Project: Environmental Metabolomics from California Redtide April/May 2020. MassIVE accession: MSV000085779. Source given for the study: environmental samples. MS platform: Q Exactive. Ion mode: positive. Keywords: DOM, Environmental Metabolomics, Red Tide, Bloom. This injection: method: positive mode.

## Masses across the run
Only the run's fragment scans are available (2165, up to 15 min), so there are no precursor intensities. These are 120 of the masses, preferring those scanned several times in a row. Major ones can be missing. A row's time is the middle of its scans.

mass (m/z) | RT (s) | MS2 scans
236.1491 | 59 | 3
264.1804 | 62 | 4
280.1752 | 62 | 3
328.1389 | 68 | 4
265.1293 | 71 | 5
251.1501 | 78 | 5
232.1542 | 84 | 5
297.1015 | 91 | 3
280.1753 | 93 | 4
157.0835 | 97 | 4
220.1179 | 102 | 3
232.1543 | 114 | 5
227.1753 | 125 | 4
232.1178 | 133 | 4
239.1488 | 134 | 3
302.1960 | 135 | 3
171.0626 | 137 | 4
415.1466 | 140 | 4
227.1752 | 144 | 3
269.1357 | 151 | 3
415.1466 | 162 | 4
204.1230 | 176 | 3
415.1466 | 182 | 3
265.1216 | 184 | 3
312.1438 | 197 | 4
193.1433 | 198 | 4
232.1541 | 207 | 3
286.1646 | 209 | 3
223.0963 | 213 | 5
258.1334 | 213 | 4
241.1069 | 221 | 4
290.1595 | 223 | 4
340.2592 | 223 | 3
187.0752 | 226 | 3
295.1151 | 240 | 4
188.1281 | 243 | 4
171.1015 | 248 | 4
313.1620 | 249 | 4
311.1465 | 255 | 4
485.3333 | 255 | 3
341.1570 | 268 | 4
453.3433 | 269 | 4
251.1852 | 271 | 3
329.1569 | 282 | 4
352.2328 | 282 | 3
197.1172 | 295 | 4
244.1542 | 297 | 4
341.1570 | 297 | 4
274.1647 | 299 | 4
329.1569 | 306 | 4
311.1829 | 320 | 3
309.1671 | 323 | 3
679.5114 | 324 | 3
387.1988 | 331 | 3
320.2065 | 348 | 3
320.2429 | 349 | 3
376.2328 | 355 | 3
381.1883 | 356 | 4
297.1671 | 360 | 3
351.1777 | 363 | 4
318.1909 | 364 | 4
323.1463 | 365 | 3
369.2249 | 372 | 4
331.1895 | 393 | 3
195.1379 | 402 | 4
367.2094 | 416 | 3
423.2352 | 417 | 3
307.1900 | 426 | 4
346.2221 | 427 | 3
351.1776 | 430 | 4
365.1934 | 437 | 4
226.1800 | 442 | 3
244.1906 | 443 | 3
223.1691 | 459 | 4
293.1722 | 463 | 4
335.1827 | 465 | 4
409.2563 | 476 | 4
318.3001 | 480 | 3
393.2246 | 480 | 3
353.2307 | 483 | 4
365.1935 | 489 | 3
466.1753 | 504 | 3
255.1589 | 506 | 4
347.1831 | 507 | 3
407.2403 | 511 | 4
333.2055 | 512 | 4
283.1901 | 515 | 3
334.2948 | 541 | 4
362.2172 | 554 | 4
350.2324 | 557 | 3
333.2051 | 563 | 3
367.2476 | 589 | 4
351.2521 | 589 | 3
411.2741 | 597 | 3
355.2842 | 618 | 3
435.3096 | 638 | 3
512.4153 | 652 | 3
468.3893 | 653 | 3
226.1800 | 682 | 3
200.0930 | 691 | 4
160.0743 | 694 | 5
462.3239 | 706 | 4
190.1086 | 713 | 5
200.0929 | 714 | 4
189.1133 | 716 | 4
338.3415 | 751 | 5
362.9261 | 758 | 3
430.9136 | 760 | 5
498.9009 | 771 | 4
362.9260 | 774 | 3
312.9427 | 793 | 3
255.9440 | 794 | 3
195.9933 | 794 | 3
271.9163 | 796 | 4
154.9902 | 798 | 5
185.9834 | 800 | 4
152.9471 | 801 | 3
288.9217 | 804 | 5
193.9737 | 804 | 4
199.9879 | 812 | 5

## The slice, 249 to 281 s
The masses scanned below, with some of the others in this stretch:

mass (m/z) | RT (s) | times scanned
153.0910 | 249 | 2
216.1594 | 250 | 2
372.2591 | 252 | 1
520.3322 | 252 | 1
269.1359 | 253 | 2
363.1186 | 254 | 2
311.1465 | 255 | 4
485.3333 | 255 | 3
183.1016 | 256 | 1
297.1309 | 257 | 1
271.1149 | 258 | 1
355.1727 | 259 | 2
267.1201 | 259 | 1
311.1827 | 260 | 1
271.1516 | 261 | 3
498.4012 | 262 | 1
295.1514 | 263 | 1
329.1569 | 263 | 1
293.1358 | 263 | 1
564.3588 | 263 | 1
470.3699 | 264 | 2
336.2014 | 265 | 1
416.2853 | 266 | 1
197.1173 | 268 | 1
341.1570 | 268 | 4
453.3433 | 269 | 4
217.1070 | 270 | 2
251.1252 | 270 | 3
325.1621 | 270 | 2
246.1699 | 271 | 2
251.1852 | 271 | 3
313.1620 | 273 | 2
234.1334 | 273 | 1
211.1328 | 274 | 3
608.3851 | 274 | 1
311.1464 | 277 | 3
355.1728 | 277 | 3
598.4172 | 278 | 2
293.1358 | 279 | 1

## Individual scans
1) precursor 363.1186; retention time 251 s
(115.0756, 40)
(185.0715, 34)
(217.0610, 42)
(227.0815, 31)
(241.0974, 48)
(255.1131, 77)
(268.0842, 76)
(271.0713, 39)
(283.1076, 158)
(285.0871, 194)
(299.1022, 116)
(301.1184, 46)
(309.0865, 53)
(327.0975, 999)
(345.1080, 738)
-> Likely formula C17H18N2O7 ([M+H]+, ion C17H19N2O7+).

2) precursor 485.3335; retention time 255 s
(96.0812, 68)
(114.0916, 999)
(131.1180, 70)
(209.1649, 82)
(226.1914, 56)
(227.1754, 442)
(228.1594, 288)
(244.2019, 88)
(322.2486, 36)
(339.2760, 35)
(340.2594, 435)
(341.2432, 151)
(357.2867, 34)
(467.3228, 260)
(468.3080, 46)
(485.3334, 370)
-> Likely formula C24H44N4O6 ([M+H]+, ion C24H45N4O6+). Class: Carboxylic acids and derivatives.

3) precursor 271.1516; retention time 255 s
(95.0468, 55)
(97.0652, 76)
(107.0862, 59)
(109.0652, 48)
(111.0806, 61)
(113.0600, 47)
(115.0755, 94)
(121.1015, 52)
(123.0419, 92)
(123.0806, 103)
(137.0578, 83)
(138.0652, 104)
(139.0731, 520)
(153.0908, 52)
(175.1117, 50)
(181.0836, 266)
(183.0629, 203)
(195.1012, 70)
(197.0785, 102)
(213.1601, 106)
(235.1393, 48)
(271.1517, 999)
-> Best ion formula, uncertain: C12H24NaO5+. Another ion of the same compound would help confirm this.

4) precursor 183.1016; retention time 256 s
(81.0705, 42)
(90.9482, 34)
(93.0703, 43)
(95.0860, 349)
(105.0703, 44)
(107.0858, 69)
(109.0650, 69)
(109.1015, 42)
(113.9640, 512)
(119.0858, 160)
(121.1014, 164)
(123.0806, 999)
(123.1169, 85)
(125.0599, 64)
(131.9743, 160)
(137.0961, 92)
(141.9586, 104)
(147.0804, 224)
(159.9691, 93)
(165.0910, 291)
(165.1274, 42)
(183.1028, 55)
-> Likely formula C10H14O3 ([M+H]+, ion C10H15O3+).

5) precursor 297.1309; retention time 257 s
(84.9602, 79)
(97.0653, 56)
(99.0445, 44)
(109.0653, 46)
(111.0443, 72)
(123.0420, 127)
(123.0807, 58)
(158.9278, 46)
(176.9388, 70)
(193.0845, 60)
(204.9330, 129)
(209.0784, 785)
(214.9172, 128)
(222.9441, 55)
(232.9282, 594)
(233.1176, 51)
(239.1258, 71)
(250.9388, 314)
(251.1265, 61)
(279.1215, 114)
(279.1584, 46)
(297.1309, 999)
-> Best ion formula, uncertain: C13H22NaO6+.

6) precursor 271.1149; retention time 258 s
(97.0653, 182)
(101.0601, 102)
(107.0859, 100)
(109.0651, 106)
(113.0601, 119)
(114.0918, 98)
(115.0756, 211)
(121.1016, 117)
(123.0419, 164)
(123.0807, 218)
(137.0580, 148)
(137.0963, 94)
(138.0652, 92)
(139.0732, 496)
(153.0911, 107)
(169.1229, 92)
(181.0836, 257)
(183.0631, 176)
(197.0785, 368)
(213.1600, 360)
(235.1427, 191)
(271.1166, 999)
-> Composition C11H20NaO6+; not identified further. Another ion of the same compound would help confirm this.

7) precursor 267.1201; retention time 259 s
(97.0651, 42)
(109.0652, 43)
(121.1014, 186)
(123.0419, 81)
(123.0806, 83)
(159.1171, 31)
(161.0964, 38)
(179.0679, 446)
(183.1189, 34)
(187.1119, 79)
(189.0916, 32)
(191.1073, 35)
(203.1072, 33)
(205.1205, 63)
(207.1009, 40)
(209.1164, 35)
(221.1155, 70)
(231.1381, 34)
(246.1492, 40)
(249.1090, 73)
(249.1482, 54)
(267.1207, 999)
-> Best ion formula, uncertain: C12H20NaO5+.

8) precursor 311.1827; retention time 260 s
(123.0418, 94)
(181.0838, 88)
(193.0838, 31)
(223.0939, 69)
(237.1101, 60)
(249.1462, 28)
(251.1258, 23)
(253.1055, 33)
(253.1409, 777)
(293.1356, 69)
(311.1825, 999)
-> Best ion formula, uncertain: C15H28NaO5+.

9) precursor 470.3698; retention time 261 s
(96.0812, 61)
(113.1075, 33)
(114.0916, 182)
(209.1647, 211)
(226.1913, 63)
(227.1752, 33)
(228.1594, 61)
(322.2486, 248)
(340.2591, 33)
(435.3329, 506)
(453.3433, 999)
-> [M+NH4]+ of C24H44N4O4; best candidate, uncertain: O=C1CCCCCNC(=O)CCCCCNC(=O)CCCCCNC(=O)CCCCCN1.
Chance of each structure for C24H44N4O4 [M+NH4]+: O=C1CCCCCNC(=O)CCCCCNC(=O)CCCCCNC(=O)CCCCCN1 (63%) | not listed (37%)

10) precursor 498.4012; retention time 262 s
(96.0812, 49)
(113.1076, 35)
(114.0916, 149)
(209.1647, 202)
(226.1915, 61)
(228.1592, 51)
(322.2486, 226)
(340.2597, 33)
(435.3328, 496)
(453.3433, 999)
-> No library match. No confident formula. Small ions: 114.0916 C6H12NO+.

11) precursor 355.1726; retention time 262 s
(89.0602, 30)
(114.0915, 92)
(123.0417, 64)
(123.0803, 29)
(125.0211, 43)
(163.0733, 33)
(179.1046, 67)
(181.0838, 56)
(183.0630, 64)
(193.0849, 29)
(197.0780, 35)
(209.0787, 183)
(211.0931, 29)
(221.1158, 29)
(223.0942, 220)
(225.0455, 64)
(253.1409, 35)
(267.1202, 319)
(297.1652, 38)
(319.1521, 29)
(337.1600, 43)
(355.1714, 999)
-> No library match. No confident formula. Small ions: 114.0915 C6H12NO+, 89.0602 C4H9O2+.

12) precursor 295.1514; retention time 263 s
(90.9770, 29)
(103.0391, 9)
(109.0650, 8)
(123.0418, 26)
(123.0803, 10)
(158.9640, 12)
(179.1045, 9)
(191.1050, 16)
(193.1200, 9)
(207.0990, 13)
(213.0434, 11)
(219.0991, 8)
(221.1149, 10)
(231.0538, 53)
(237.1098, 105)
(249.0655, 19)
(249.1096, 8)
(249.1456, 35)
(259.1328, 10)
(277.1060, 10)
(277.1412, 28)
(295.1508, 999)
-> Assigned product ions: 277.1412 C14H22NaO4+, 237.1098 C11H18NaO4+, 123.0418 C5H8NaO2+. Best ion formula, uncertain: C14H24NaO5+.

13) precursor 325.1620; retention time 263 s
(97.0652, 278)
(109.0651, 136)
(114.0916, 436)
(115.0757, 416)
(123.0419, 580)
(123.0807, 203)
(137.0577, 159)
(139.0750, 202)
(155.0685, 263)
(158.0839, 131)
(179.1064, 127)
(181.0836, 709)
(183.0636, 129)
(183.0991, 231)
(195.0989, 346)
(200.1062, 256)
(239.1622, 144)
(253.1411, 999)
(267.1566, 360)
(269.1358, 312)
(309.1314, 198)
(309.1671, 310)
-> Best ion formula, uncertain: C15H26NaO6+. This scan alone may not settle the call.

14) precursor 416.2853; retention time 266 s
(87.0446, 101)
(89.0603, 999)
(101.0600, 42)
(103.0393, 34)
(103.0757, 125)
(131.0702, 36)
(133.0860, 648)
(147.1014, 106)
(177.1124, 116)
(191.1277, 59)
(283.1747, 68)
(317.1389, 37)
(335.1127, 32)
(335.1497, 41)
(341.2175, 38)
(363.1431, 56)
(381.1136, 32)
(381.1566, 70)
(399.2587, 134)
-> Peaks explained: 399.2587 C18H39O9+, 133.0860 C6H13O3+, 103.0757 C5H11O2+, 89.0603 C4H9O2+. Likely formula C18H38O9 ([M+NH4]+, ion C18H42NO9+).
Chance of each structure for C18H38O9 [M+NH4]+: CC(O)COC(C)COCCOCCOCCOCCOCCOCCO (in silico) (13%) | COCCOCCOCCOCCOCCOCCOCCOCCCO (5%) | COCCOCCOCCOCCOCCOCCOCCOCCOC (5%) | CC(CO)OCC(C)OCCOCCOCCOCCOCCOCCO (in silico) (3%) | not listed (74%)

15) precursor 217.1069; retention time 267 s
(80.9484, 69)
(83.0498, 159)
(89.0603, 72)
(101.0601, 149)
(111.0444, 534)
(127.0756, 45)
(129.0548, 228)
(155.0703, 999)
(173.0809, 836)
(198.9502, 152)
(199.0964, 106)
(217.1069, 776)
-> Composition C10H17O5+; not identified further.

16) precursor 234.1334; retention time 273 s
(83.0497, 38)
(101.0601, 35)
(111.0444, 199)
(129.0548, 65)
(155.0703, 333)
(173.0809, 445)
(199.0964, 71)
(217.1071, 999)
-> Fragment formulas: 217.1071 C10H17O5+, 199.0964 C10H15O4+, 173.0809 C8H13O4+, 155.0703 C8H11O3+, 129.0548 C6H9O3+, 111.0444 C6H7O2+. Composition C10H20NO5+; not identified further.

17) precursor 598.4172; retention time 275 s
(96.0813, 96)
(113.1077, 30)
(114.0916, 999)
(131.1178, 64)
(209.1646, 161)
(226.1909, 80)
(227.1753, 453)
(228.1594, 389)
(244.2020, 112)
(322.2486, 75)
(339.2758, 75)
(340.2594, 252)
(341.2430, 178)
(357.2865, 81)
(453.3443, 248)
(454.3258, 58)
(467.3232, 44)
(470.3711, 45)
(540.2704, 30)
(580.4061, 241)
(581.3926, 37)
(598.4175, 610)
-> Likely formula C30H55N5O7 ([M+H]+, ion C30H56N5O7+). Class: Fatty Acyls.
Chance of each structure for C30H55N5O7 [M+H]+: NC(=O)CCCCCNC(=O)CCCCCNC(=O)CCCCCNC(=O)CCCCCNC(=O)CCCCC(=O)O (in silico) (10%) | not listed (90%)

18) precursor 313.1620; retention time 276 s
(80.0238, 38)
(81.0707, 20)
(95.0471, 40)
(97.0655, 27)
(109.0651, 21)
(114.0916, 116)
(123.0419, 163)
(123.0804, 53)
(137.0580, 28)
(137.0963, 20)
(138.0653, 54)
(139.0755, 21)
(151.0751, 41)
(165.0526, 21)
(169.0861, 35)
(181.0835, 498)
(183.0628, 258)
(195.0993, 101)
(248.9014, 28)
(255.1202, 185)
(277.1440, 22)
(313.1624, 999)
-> Assigned product ions: 183.0628 C7H12NaO4+, 181.0835 C8H14NaO3+. Likely formula C14H26O6 ([M+Na]+, ion C14H26NaO6+).

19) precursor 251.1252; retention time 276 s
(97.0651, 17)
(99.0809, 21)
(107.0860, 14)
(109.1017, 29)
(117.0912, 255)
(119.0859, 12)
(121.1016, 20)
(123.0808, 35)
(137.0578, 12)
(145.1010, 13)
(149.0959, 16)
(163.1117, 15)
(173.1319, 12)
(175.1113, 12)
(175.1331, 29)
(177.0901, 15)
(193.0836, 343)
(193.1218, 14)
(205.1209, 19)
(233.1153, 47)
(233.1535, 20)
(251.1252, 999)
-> Likely formula C12H20O4 ([M+Na]+, ion C12H20NaO4+).

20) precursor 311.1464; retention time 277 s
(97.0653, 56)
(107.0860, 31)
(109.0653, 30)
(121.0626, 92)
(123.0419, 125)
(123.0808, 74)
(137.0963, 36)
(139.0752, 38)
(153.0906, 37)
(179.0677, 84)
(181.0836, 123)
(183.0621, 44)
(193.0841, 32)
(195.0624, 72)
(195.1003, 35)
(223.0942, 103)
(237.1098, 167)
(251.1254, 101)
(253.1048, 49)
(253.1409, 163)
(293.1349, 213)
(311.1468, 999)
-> Peaks explained: 253.1409 C12H22NaO4+, 237.1098 C11H18NaO4+, 123.0419 C5H8NaO2+. Likely formula C14H24O6 ([M+Na]+, ion C14H24NaO6+).

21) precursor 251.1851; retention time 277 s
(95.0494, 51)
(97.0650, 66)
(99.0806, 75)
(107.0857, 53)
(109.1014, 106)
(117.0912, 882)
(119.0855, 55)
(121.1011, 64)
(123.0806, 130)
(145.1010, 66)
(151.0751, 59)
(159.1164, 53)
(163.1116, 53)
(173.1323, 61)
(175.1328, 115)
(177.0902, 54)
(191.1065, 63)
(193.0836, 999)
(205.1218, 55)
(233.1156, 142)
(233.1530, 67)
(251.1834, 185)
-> Likely formula C12H26O5 ([M+H]+, ion C12H27O5+). Class: Organooxygen compounds.
Chance of each structure for C12H26O5 [M+H]+: Tetrapropylene glycol, CC(O)COC(C)COC(C)COC(C)CO (16%) | 3-[3-[3-(3-hydroxypropoxy)propoxy]propoxy]propan-1-ol, OCCCOCCCOCCCOCCCO (7%) | CC(O)COC(C)COCC(C)OCC(C)O (6%) | CC(O)COCC(C)OC(C)COCC(C)O (4%) | not listed (67%)

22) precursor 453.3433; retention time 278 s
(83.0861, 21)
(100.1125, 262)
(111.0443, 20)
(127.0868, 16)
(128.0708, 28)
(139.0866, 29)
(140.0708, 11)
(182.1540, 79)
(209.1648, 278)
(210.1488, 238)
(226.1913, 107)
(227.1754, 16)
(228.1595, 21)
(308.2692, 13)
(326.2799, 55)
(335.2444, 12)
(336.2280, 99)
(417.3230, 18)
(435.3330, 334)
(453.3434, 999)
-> Composition C24H45N4O4+; not identified further.

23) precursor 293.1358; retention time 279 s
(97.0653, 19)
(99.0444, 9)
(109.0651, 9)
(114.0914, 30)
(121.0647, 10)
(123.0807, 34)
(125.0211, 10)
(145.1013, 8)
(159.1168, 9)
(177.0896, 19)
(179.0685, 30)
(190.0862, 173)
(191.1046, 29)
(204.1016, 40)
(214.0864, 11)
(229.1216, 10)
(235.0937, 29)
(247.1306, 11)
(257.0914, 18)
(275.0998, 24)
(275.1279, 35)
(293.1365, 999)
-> Assigned product ions: 247.1306 C13H20NaO3+, 191.1046 C10H16NaO2+, 179.0685 C8H12NaO3+, 177.0896 C9H14NaO2+, 125.0211 C4H6NaO3+, 97.0653 C6H9O+. Composition C14H22NaO5+; not identified further.

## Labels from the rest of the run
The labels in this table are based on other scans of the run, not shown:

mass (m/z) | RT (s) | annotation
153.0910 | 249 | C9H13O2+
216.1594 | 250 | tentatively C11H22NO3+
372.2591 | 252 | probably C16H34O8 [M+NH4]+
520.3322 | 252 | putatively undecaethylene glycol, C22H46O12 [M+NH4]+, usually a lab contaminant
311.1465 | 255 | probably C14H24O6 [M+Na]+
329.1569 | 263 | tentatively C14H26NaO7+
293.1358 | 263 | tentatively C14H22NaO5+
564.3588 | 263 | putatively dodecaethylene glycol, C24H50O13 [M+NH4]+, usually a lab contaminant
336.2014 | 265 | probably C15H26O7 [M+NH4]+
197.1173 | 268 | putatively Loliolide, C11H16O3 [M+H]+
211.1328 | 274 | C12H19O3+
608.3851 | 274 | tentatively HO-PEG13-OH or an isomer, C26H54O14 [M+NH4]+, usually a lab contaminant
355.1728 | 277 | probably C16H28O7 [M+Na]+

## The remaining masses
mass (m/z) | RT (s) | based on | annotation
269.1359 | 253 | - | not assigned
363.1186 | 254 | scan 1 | probably C17H18N2O7 [M+H]+
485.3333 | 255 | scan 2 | probably C24H44N4O6 [M+H]+
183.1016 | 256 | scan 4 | probably C10H14O3 [M+H]+
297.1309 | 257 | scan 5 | tentatively C13H22NaO6+
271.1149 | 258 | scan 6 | probably C11H20NaO6+
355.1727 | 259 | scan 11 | not assigned
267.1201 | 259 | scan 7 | tentatively C12H20NaO5+
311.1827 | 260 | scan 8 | tentatively C15H28NaO5+
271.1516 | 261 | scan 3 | tentatively C12H24NaO5+
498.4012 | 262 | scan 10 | not assigned
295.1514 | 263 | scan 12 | tentatively C14H24NaO5+
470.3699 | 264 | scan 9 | tentatively O=C1CCCCCNC(=O)CCCCCNC(=O)CCCCCNC(=O)CCCCCN1, C24H44N4O4 [M+NH4]+, usually a lab contaminant
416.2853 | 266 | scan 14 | probably C18H38O9 [M+NH4]+
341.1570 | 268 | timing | probably [M+Na]+ of the molecule that gives 336.2014 (C15H26O7)
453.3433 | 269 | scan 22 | C24H45N4O4+
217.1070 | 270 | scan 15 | C10H17O5+
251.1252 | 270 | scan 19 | probably C12H20O4 [M+Na]+
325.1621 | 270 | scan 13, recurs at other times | tentatively C15H26NaO6+ (perhaps background, or a peak's tail)
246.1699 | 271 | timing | probably [M+NH4]+ of the molecule that gives 251.1252 (C12H20O4)
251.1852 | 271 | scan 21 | probably C12H26O5 [M+H]+
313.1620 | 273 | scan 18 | probably C14H26O6 [M+Na]+
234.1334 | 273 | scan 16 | C10H20NO5+
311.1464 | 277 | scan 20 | probably C14H24O6 [M+Na]+
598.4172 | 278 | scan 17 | probably C30H55N5O7 [M+H]+
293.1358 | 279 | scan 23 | probably C14H22NaO5+

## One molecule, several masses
- At 265 s, 2 masses probably come from one molecule, C15H26O7: 336.2014 [M+NH4]+ and 341.1570 [M+Na]+.
- At 270 s, 2 masses probably come from one molecule, C12H20O4: 251.1252 [M+Na]+ and 246.1699 [M+NH4]+.